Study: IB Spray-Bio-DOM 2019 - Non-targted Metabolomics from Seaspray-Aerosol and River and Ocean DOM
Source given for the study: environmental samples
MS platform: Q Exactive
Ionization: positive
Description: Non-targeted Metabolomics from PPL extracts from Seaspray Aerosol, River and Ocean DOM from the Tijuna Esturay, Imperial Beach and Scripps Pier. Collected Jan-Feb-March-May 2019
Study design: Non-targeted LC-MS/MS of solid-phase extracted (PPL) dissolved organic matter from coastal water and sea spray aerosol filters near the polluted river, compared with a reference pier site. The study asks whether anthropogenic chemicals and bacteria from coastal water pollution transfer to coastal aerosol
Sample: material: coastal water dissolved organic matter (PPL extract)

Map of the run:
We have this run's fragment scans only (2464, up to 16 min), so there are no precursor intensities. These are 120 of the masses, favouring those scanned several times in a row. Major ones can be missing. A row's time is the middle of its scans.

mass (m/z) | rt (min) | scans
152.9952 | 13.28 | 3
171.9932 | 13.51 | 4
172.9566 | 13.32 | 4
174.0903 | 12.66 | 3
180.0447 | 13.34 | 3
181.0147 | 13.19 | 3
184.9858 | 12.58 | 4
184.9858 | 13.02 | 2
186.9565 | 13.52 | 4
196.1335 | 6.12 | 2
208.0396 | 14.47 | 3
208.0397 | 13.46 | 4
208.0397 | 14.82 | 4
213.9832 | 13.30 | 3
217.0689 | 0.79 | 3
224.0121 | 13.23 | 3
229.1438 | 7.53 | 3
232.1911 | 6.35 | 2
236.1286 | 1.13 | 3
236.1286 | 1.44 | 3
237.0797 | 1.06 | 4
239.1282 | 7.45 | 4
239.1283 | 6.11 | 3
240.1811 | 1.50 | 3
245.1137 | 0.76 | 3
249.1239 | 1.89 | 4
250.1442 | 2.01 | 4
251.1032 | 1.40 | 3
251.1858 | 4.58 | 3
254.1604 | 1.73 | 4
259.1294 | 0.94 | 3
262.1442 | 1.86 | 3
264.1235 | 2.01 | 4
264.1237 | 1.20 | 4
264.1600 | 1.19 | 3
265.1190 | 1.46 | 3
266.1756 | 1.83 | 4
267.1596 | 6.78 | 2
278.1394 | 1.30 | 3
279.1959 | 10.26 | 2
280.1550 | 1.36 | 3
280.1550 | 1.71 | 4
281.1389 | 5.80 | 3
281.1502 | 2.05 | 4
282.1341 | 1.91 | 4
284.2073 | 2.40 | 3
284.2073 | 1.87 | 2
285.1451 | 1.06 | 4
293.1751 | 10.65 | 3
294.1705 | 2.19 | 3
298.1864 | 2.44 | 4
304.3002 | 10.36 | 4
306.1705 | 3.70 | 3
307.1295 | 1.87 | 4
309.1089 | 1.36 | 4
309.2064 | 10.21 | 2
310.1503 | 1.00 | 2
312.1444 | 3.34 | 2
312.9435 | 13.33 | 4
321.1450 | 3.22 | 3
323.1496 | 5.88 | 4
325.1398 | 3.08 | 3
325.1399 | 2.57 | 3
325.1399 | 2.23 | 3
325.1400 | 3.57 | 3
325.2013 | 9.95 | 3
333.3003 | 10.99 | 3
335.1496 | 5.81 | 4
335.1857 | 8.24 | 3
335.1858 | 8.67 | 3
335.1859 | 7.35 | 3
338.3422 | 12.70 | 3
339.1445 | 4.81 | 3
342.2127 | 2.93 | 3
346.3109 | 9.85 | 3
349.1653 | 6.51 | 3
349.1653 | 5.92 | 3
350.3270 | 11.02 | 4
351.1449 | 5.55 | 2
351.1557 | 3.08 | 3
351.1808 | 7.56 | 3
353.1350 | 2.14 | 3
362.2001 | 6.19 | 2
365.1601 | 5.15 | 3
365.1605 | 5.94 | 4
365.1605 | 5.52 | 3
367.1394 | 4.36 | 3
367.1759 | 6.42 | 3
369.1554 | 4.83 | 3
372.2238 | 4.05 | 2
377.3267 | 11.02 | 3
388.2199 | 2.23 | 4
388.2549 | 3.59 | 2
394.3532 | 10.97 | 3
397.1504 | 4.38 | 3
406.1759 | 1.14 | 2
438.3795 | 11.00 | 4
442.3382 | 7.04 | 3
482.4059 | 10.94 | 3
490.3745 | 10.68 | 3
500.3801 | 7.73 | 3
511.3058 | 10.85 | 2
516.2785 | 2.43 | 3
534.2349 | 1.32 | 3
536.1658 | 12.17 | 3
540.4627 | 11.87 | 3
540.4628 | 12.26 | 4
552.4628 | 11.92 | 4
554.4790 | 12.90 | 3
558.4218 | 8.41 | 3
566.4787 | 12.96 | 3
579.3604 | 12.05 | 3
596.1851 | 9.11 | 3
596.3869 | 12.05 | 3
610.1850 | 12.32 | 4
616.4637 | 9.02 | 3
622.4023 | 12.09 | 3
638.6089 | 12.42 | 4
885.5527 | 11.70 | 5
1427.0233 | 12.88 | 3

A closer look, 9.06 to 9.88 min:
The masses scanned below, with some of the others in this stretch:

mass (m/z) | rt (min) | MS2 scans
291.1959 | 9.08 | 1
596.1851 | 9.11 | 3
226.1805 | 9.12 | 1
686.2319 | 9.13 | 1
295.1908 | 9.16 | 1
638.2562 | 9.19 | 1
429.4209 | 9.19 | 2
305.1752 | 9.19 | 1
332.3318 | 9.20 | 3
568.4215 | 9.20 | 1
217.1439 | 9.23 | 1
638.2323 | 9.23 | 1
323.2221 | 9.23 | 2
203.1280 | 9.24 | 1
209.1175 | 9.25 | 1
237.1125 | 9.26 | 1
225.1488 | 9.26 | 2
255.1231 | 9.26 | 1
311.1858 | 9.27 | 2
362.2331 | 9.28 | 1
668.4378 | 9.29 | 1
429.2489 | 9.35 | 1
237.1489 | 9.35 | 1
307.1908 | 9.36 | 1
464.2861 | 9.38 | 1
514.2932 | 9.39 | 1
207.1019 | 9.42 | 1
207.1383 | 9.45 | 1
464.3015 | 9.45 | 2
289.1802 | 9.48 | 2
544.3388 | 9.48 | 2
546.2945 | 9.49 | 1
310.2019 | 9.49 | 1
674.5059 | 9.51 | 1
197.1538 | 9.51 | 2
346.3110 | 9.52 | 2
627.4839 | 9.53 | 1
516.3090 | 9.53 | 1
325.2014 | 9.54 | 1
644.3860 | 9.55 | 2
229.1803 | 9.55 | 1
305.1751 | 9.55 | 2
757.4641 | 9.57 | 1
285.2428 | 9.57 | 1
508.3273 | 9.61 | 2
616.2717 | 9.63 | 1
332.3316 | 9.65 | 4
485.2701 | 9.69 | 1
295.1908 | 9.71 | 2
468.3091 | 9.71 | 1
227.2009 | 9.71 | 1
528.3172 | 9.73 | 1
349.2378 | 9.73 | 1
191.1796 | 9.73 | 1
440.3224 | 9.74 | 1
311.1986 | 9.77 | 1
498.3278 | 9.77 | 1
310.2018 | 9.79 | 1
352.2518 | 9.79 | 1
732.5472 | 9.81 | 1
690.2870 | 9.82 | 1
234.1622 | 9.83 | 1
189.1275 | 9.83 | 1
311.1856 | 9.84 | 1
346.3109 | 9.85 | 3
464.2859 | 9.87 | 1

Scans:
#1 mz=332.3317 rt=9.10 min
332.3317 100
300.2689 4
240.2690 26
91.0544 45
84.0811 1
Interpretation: Benzyl-dimethyl-tetradecylammonium, CCCCCCCCCCCCCC[N+](C)(C)Cc1ccccc1 or a close isomer (C23H42N, [M]+). (p = 1.00). Likely class: Benzene and substituted derivatives.
Peaks:
332.3317 = precursor
240.2690 = C16H34N+ (C7H8 lost)
91.0544 = C7H7+

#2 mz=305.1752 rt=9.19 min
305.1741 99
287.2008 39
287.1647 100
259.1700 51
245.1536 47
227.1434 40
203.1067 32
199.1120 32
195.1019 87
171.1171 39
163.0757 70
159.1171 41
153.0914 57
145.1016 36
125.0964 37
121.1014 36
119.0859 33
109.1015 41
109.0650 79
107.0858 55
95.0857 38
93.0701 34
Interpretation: The ion is C18H25O4+. (p = 1.00).
Peaks:
305.1741 = precursor
287.1647 = C18H23O3+ (H2O lost)
259.1700 = C17H23O2+ (CH2O2 lost)
245.1536 = C16H21O2+ (C2H4O2 lost)
227.1434 = C16H19O+ (C2H6O3 lost)
203.1067 = C13H15O2+
199.1120 = C14H15O+
195.1019 = C11H15O3+
171.1171 = C13H15+
163.0757 = C10H11O2+
159.1171 = C12H15+
153.0914 = C9H13O2+
145.1016 = C11H13+
125.0964 = C8H13O+
121.1014 = C9H13+
119.0859 = C9H11+
109.1015 = C8H13+
109.0650 = C7H9O+
107.0858 = C8H11+
95.0857 = C7H11+
93.0701 = C7H9+

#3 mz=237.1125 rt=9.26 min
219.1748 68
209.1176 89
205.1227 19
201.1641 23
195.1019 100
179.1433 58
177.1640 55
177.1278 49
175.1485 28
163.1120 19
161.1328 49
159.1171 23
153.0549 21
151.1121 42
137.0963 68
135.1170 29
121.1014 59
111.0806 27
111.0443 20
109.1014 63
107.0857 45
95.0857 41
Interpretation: C13H17O4+; most likely C13H16O4 as [M+H]+. No structure assigned. (p = 0.83).
Peaks:
209.1176 = C12H17O3+ (CO lost)
195.1019 = C11H15O3+ (C2H2O lost)
163.1120 = C11H15O+ (C2H2O3 lost)
159.1171 = C12H15+ (CH2O4 lost)
153.0549 = C8H9O3+ (C5H8O lost)
151.1121 = C10H15O+ (C3H2O3 lost)
137.0963 = C9H13O+
135.1170 = C10H15+
121.1014 = C9H13+
111.0806 = C7H11O+
111.0443 = C6H7O2+
109.1014 = C8H13+
107.0857 = C8H11+
95.0857 = C7H11+

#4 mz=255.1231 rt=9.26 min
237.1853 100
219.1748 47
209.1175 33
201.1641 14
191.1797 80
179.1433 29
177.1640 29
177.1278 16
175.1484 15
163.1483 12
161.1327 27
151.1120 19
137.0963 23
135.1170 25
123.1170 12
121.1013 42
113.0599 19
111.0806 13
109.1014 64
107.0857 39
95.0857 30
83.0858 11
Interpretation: Ion formula probably C13H19O5+. (p = 0.65).
Peaks:
209.1175 = C12H17O3+ (CH2O2 lost)
177.1278 = C12H17O+ (CH2O4 lost)
151.1120 = C10H15O+
137.0963 = C9H13O+
135.1170 = C10H15+
123.1170 = C9H15+
121.1013 = C9H13+
113.0599 = C6H9O2+
111.0806 = C7H11O+
109.1014 = C8H13+
107.0857 = C8H11+
95.0857 = C7H11+
83.0858 = C6H11+

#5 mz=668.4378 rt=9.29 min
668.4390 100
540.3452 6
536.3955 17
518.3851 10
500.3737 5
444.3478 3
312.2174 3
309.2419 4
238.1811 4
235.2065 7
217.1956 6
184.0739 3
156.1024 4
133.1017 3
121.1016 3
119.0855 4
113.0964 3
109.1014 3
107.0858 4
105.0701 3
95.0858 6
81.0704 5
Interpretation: Ion formula probably C36H62NO10+. (p = 0.88).
Peaks:
668.4390 = precursor
540.3452 = C33H48O6+•
536.3955 = C31H54NO6+
518.3851 = C31H52NO5+
500.3737 = C31H50NO4+
444.3478 = C28H46NO3+
312.2174 = C17H30NO4+
238.1811 = C14H24NO2+
235.2065 = C16H27O+
217.1956 = C16H25+
156.1024 = C8H14NO2+
133.1017 = C10H13+
121.1016 = C9H13+
119.0855 = C9H11+
113.0964 = C7H13O+
109.1014 = C8H13+
107.0858 = C8H11+
105.0701 = C8H9+
95.0858 = C7H11+
81.0704 = C6H9+

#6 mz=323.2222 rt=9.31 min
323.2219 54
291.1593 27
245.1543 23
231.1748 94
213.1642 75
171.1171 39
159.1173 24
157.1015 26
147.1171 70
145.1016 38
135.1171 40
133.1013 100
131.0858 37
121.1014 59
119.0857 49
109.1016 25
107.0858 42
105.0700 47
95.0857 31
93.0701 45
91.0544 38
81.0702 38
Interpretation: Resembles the [M+H]+ spectrum of Normethandrone (CC1(O)CCC2C3CCC4=CC(=O)CCC4C3CCC21C, m/z 289.2162); the precursor differs by +H2O2. That gives C19H30O4 ([M+H]+). The scaffold is a hypothesis.
Peaks:
323.2219 = precursor
245.1543 = C16H21O2+
231.1748 = C16H23O+ (C3H8O3 lost)
213.1642 = C16H21+
171.1171 = C13H15+
159.1173 = C12H15+
157.1015 = C12H13+
147.1171 = C11H15+
145.1016 = C11H13+
135.1171 = C10H15+
133.1013 = C10H13+
131.0858 = C10H11+
121.1014 = C9H13+
119.0857 = C9H11+
109.1016 = C8H13+
107.0858 = C8H11+
105.0700 = C8H9+
95.0857 = C7H11+
93.0701 = C7H9+
91.0544 = C7H7+
81.0702 = C6H9+

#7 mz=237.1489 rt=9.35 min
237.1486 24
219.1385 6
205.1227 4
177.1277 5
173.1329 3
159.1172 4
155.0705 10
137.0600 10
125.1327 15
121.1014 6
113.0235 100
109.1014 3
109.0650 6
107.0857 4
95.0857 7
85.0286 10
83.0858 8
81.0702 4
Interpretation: The ion is C14H21O3+. (p = 1.00).
Peaks:
237.1486 = precursor
219.1385 = C14H19O2+ (H2O lost)
177.1277 = C12H17O+ (C2H4O2 lost)
155.0705 = C8H11O3+ (C6H10 lost)
137.0600 = C8H9O2+
125.1327 = C9H17+
121.1014 = C9H13+
113.0235 = C5H5O3+
109.0650 = C7H9O+
107.0857 = C8H11+
95.0857 = C7H11+
85.0286 = C4H5O2+
83.0858 = C6H11+

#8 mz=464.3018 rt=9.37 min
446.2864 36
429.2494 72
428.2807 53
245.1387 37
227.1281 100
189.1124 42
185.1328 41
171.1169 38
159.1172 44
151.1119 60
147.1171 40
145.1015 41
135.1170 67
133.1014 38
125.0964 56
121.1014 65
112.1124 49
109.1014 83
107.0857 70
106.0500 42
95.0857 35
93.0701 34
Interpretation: The ion is C26H42NO6+. (p = 0.97).
Peaks:
428.2807 = C26H38NO4+ (2 H2O lost)
245.1387 = C12H21O5+
227.1281 = C12H19O4+
189.1124 = C9H17O4+
185.1328 = C14H17+
171.1169 = C13H15+
159.1172 = C12H15+
151.1119 = C10H15O+
147.1171 = C11H15+
145.1015 = C11H13+
135.1170 = C10H15+
133.1014 = C10H13+
125.0964 = C8H13O+
121.1014 = C9H13+
112.1124 = C7H14N+
109.1014 = C8H13+
107.0857 = C8H11+
106.0500 = C3H8NO3+
95.0857 = C7H11+
93.0701 = C7H9+

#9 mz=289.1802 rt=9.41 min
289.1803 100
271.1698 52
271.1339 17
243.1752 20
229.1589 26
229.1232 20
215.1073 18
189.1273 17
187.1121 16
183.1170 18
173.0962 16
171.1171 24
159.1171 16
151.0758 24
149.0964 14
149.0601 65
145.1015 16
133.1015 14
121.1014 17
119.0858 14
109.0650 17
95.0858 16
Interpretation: The ion is C18H25O3+. (p = 1.00).
Peaks:
289.1803 = precursor
271.1698 = C18H23O2+ (H2O lost)
243.1752 = C17H23O+ (CH2O2 lost)
229.1589 = C16H21O+ (C2H4O2 lost)
229.1232 = C15H17O2+ (C3H8O lost)
215.1073 = C14H15O2+ (C4H10O lost)
189.1273 = C13H17O+
187.1121 = C13H15O+
183.1170 = C14H15+
173.0962 = C12H13O+
171.1171 = C13H15+
159.1171 = C12H15+
151.0758 = C9H11O2+
149.0964 = C10H13O+
149.0601 = C9H9O2+
145.1015 = C11H13+
133.1015 = C10H13+
121.1014 = C9H13+
119.0858 = C9H11+
109.0650 = C7H9O+
95.0858 = C7H11+

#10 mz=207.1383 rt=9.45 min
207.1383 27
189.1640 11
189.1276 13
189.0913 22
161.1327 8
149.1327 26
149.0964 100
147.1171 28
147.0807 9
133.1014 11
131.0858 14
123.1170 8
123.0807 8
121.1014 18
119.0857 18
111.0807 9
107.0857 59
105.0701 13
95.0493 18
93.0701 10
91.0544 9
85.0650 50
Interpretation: The ion is C13H19O2+. (p = 1.00).
Peaks:
207.1383 = precursor
189.1276 = C13H17O+ (H2O lost)
161.1327 = C12H17+ (CH2O2 lost)
149.1327 = C11H17+ (C2H2O2 lost)
149.0964 = C10H13O+ (C3H6O lost)
147.1171 = C11H15+ (C2H4O2 lost)
147.0807 = C10H11O+ (C3H8O lost)
133.1014 = C10H13+ (C3H6O2 lost)
131.0858 = C10H11+ (C3H8O2 lost)
123.1170 = C9H15+ (C4H4O2 lost)
123.0807 = C8H11O+ (C5H8O lost)
121.1014 = C9H13+ (C4H6O2 lost)
119.0857 = C9H11+ (C4H8O2 lost)
111.0807 = C7H11O+ (C6H8O lost)
107.0857 = C8H11+
105.0701 = C8H9+
95.0493 = C6H7O+
93.0701 = C7H9+
91.0544 = C7H7+
85.0650 = C5H9O+

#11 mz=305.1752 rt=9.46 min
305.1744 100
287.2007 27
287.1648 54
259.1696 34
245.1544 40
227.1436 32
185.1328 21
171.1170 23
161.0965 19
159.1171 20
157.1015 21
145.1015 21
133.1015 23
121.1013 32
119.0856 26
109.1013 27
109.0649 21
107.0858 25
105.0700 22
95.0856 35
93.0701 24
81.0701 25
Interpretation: Level 3: related to the [M+H]+ ion of parthenolide, C=C1C(=O)OC2C1CCC(C)=CCCC1(C)OC21, with +C3H4O (+56.0262 Da). So [M+H]+ of C18H24O4. The formula is firmer than the structure.
Peaks:
305.1744 = precursor
287.1648 = C18H23O3+ (H2O lost)
259.1696 = C17H23O2+ (CH2O2 lost)
245.1544 = C16H21O2+ (C2H4O2 lost)
227.1436 = C16H19O+ (C2H6O3 lost)
185.1328 = C14H17+
171.1170 = C13H15+
161.0965 = C11H13O+
159.1171 = C12H15+
157.1015 = C12H13+
145.1015 = C11H13+
133.1015 = C10H13+
121.1013 = C9H13+
119.0856 = C9H11+
109.1013 = C8H13+
109.0649 = C7H9O+
107.0858 = C8H11+
105.0700 = C8H9+
95.0856 = C7H11+
93.0701 = C7H9+
81.0701 = C6H9+

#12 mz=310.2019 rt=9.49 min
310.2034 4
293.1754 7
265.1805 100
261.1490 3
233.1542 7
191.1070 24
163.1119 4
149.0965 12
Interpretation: The ion is C17H28NO4+. (p = 0.99).
Peaks:
310.2034 = precursor
293.1754 = C17H25O4+ (NH3 lost)
265.1805 = C16H25O3+ (CH3NO lost)
233.1542 = C15H21O2+ (C2H7NO2 lost)
191.1070 = C12H15O2+
149.0965 = C10H13O+

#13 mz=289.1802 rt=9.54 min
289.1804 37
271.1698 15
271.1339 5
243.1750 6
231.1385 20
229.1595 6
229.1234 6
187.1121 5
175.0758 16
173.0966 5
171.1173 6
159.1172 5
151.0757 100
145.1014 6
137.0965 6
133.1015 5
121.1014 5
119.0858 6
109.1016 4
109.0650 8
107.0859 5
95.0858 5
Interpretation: The ion is C18H25O3+. (p = 1.00).
Peaks:
289.1804 = precursor
271.1698 = C18H23O2+ (H2O lost)
243.1750 = C17H23O+ (CH2O2 lost)
231.1385 = C15H19O2+ (C3H6O lost)
229.1595 = C16H21O+ (C2H4O2 lost)
229.1234 = C15H17O2+ (C3H8O lost)
187.1121 = C13H15O+
175.0758 = C11H11O2+
173.0966 = C12H13O+
171.1173 = C13H15+
159.1172 = C12H15+
151.0757 = C9H11O2+
145.1014 = C11H13+
137.0965 = C9H13O+
133.1015 = C10H13+
121.1014 = C9H13+
119.0858 = C9H11+
109.1016 = C8H13+
109.0650 = C7H9O+
107.0859 = C8H11+
95.0858 = C7H11+

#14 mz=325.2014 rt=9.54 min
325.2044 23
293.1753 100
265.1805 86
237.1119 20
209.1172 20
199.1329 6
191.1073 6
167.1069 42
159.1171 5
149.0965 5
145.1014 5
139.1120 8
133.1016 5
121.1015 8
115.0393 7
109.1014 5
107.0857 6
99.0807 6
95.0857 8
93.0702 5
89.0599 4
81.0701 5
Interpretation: The ion is C18H29O5+. (p = 1.00).
Peaks:
325.2044 = precursor
293.1753 = C17H25O4+ (CH4O lost)
265.1805 = C16H25O3+ (C2H4O2 lost)
237.1119 = C13H17O4+ (C5H12O lost)
209.1172 = C12H17O3+
199.1329 = C11H19O3+
191.1073 = C12H15O2+
167.1069 = C10H15O2+
159.1171 = C12H15+
149.0965 = C10H13O+
145.1014 = C11H13+
139.1120 = C9H15O+
133.1016 = C10H13+
121.1015 = C9H13+
115.0393 = C5H7O3+
109.1014 = C8H13+
107.0857 = C8H11+
99.0807 = C6H11O+
95.0857 = C7H11+
93.0702 = C7H9+
81.0701 = C6H9+

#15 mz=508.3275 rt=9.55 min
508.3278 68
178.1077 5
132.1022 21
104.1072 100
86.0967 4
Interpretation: The ion is C28H46NO7+. (p = 0.93).
Peaks:
508.3278 = precursor
178.1077 = C7H16NO4+
132.1022 = C6H14NO2+
104.1072 = C5H14NO+
86.0967 = C5H12N+

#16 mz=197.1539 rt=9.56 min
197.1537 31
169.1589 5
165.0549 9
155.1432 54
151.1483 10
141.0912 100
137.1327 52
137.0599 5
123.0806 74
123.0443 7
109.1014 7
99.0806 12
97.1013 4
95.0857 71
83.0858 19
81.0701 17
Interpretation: The ion is C12H21O2+. (p = 1.00).
Peaks:
197.1537 = precursor
169.1589 = C11H21O+ (CO lost)
155.1432 = C10H19O+ (C2H2O lost)
151.1483 = C11H19+ (CH2O2 lost)
141.0912 = C8H13O2+ (C4H8 lost)
137.1327 = C10H17+ (C2H4O2 lost)
123.0806 = C8H11O+ (C4H10O lost)
109.1014 = C8H13+ (C4H8O2 lost)
99.0806 = C6H11O+ (C6H10O lost)
95.0857 = C7H11+
83.0858 = C6H11+
81.0701 = C6H9+

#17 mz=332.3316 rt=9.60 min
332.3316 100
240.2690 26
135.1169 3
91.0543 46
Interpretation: The ion is C23H42N+. (p = 1.00). Likely class: Benzene and substituted derivatives.
Peaks:
332.3316 = precursor
240.2690 = C16H34N+ (C7H8 lost)
135.1169 = C10H15+
91.0543 = C7H7+

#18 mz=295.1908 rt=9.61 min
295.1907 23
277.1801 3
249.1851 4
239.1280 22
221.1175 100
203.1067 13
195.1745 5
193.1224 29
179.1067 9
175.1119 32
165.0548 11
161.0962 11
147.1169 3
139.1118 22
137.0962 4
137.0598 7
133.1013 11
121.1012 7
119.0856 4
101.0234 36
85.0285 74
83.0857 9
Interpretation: C17H27O4+; most likely C17H26O4 as [M+H]+. No structure assigned. (p = 0.87).
Peaks:
295.1907 = precursor
249.1851 = C16H25O2+ (CH2O2 lost)
239.1280 = C13H19O4+ (C4H8 lost)
221.1175 = C13H17O3+ (C4H10O lost)
195.1745 = C13H23O+
193.1224 = C12H17O2+
179.1067 = C11H15O2+
175.1119 = C12H15O+
165.0548 = C9H9O3+
161.0962 = C11H13O+
139.1118 = C9H15O+
137.0598 = C8H9O2+
133.1013 = C10H13+
121.1012 = C9H13+
101.0234 = C4H5O3+
85.0285 = C4H5O2+
83.0857 = C6H11+

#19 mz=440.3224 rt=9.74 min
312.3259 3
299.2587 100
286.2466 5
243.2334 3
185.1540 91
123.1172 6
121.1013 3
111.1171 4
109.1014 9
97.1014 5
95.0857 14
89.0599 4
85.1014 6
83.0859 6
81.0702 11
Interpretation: Ion formula probably C21H46NO8+. The call may need more than this one scan. (p = 0.64).
Structure candidates for C21H42O8 [M+NH4]+, most likely first:
CCCCCCCCC(=O)OCCOCCOCCOCCOCCOCCO 34%
CC(CC(=O)OCCOCCOCCOCCOCCOCCO)CC(C)(C)C 3%
other 63%
Peaks:
299.2587 = C18H35O3+
185.1540 = C11H21O2+
123.1172 = C9H15+
109.1014 = C8H13+
97.1014 = C7H13+
95.0857 = C7H11+
85.1014 = C6H13+
83.0859 = C6H11+
81.0702 = C6H9+

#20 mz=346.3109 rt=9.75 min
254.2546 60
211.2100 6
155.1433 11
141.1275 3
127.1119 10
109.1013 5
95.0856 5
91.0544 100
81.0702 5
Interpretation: C23H40NO+; most likely C23H40NO as [M]+. No structure assigned. (p = 0.86). Likely class: Benzene and substituted derivatives.
Structure candidates for C23H40NO [M]+, most likely first:
CC(=O)CCCCCCCCCCCC[N+](C)(C)Cc1ccccc1 6%
CCCCCCCCCCCC(=O)CC[N+](C)(C)Cc1ccccc1 (in silico) 4%
CCCCCCCCC(=O)CCCCC[N+](C)(C)Cc1ccccc1 (in silico) 3%
other 87%
Peaks:
155.1433 = C10H19O+
127.1119 = C8H15O+
109.1013 = C8H13+
95.0856 = C7H11+
91.0544 = C7H7+
81.0702 = C6H9+

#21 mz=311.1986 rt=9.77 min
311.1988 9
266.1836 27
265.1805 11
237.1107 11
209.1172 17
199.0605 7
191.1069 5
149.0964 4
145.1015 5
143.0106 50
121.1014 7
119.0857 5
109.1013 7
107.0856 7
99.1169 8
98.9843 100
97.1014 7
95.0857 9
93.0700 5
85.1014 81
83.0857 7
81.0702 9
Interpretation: C14H32O5P+; most likely C14H31O5P as [M+H]+. No structure assigned. (p = 0.84).
Peaks:
311.1988 = precursor
149.0964 = C10H13O+
145.1015 = C11H13+
143.0106 = C2H8O5P+
121.1014 = C9H13+
119.0857 = C9H11+
109.1013 = C8H13+
107.0856 = C8H11+
99.1169 = C7H15+
98.9843 = H4O4P+
97.1014 = C7H13+
95.0857 = C7H11+
93.0700 = C7H9+
85.1014 = C6H13+
83.0857 = C6H11+
81.0702 = C6H9+

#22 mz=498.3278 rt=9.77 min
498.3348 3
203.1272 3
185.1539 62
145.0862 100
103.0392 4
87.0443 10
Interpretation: C23H48NO10+; most likely C23H44O10 as [M+NH4]+. No structure assigned. This scan alone may not settle the call. (p = 0.76).
Peaks:
185.1539 = C11H21O2+
145.0862 = C7H13O3+
103.0392 = C4H7O3+
87.0443 = C4H7O2+

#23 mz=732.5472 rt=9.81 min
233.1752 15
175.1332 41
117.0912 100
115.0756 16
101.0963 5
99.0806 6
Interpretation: Likely PPG (12), CC(O)COC(C)COC(C)COC(C)COC(C)COC(C)COC(C)COC(C)COC(C)COC(C)COC(C)COC(C)CO (C36H74O13, [M+NH4]+). (p = 0.89). Likely class: Organooxygen compounds.
Structure candidates for C36H74O13 [M+NH4]+, most likely first:
PPG (12), CC(O)COC(C)COC(C)COC(C)COC(C)COC(C)COC(C)COC(C)COC(C)COC(C)COC(C)COC(C)CO 89%
other 11%
Peaks:
233.1752 = C12H25O4+
175.1332 = C9H19O3+
117.0912 = C6H13O2+
115.0756 = C6H11O2+
101.0963 = C6H13O+
99.0806 = C6H11O+

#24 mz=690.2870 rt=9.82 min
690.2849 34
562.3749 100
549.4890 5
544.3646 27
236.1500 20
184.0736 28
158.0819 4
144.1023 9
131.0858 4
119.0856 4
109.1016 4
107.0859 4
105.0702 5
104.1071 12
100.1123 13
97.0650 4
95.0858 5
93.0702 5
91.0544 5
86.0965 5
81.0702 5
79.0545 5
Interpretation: By mass alone: 144.1023 C7H14NO2+, 105.0702 C8H9+, 104.1071 C5H14NO+, 100.1123 C6H14N+, 93.0702 C7H9+, 81.0702 C6H9+, 79.0545 C6H7+.

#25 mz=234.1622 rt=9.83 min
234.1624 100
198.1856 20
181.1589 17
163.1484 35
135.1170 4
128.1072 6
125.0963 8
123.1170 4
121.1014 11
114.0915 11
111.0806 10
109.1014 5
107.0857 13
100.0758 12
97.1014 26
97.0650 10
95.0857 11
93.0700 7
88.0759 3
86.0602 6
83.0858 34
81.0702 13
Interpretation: Ion formula probably C12H25ClNO+. (p = 0.79).
Peaks:
234.1624 = precursor
198.1856 = C12H24NO+ (HCl lost)
128.1072 = C7H14NO+
125.0963 = C8H13O+
123.1170 = C9H15+
121.1014 = C9H13+
114.0915 = C6H12NO+
111.0806 = C7H11O+
109.1014 = C8H13+
107.0857 = C8H11+
100.0758 = C5H10NO+
97.1014 = C7H13+
97.0650 = C6H9O+
95.0857 = C7H11+
93.0700 = C7H9+
88.0759 = C4H10NO+
86.0602 = C4H8NO+
83.0858 = C6H11+
81.0702 = C6H9+

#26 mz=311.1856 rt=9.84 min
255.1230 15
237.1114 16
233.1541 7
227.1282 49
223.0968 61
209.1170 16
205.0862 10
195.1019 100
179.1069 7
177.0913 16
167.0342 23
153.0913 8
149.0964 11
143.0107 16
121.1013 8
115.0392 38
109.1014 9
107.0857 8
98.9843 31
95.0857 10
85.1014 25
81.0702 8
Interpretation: C17H27O5+; most likely C17H26O5 as [M+H]+. No structure assigned. (p = 0.76).
Peaks:
255.1230 = C13H19O5+ (C4H8 lost)
233.1541 = C15H21O2+ (C2H6O3 lost)
227.1282 = C12H19O4+ (C5H8O lost)
223.0968 = C12H15O4+ (C5H12O lost)
209.1170 = C12H17O3+
195.1019 = C11H15O3+
179.1069 = C11H15O2+
177.0913 = C11H13O2+
167.0342 = C8H7O4+
153.0913 = C9H13O2+
149.0964 = C10H13O+
121.1013 = C9H13+
115.0392 = C5H7O3+
109.1014 = C8H13+
107.0857 = C8H11+
95.0857 = C7H11+
85.1014 = C6H13+
81.0702 = C6H9+

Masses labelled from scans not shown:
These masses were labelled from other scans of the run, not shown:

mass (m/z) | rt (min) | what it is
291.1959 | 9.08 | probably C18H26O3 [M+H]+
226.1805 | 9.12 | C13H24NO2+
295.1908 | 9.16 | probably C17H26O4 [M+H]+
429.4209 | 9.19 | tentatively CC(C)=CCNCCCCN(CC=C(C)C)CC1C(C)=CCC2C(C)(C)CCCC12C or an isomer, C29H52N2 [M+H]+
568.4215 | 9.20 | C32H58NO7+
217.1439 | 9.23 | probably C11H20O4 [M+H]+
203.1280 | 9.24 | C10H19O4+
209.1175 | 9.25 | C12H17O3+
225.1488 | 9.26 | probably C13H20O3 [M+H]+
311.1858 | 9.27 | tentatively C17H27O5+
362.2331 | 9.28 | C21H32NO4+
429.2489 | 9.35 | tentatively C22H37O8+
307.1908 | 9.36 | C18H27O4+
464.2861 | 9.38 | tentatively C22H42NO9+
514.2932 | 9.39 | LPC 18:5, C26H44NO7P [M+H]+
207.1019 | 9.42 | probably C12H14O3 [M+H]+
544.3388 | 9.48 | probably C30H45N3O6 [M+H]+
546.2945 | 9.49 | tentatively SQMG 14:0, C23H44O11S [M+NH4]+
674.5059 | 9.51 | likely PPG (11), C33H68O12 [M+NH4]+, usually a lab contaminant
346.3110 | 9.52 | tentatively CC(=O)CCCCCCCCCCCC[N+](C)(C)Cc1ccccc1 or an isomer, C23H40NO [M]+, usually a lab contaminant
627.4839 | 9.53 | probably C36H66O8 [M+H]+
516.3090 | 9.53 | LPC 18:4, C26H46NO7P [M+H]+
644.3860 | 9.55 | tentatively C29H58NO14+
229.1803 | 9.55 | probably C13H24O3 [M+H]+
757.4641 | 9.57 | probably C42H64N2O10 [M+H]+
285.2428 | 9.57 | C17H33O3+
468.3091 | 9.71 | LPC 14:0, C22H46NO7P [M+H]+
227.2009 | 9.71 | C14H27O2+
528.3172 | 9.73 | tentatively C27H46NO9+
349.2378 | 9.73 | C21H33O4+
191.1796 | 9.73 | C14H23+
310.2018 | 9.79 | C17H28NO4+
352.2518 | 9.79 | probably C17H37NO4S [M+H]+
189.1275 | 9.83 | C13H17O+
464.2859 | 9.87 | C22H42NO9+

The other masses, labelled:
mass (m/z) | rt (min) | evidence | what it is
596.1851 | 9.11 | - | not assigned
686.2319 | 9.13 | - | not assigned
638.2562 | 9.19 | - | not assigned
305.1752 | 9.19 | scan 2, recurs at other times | C18H25O4+ (perhaps background, or a peak's tail)
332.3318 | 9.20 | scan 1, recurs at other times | Benzyl-dimethyl-tetradecylammonium or an isomer, C23H42N [M]+, usually a lab contaminant (perhaps background, or a peak's tail)
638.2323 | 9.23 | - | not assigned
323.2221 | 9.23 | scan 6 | probably C19H30O4 [M+H]+
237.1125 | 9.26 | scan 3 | probably C13H16O4 [M+H]+
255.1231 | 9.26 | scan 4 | tentatively C13H19O5+
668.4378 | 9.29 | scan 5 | tentatively C36H62NO10+
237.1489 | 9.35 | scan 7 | C14H21O3+
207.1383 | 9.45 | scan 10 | C13H19O2+
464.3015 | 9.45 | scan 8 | C26H42NO6+
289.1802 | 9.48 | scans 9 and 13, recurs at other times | C18H25O3+ (perhaps background, or a peak's tail)
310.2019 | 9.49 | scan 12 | C17H28NO4+
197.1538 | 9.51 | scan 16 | C12H21O2+
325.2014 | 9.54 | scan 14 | C18H29O5+
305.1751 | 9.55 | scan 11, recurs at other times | probably C18H24O4 [M+H]+ (perhaps background, or a peak's tail)
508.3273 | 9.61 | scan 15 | C28H46NO7+
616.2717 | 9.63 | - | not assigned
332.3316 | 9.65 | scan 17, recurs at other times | C23H42N+ (perhaps background, or a peak's tail)
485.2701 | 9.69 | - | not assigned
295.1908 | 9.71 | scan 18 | probably C17H26O4 [M+H]+
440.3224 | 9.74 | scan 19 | tentatively C21H46NO8+
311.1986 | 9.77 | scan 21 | probably C14H31O5P [M+H]+
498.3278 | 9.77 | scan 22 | probably C23H44O10 [M+NH4]+
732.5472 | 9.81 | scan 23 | likely PPG (12), C36H74O13 [M+NH4]+, usually a lab contaminant
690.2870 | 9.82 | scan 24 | not assigned
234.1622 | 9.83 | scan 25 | tentatively C12H25ClNO+
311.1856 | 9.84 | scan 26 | probably C17H26O5 [M+H]+
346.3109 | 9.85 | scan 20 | probably C23H40NO [M]+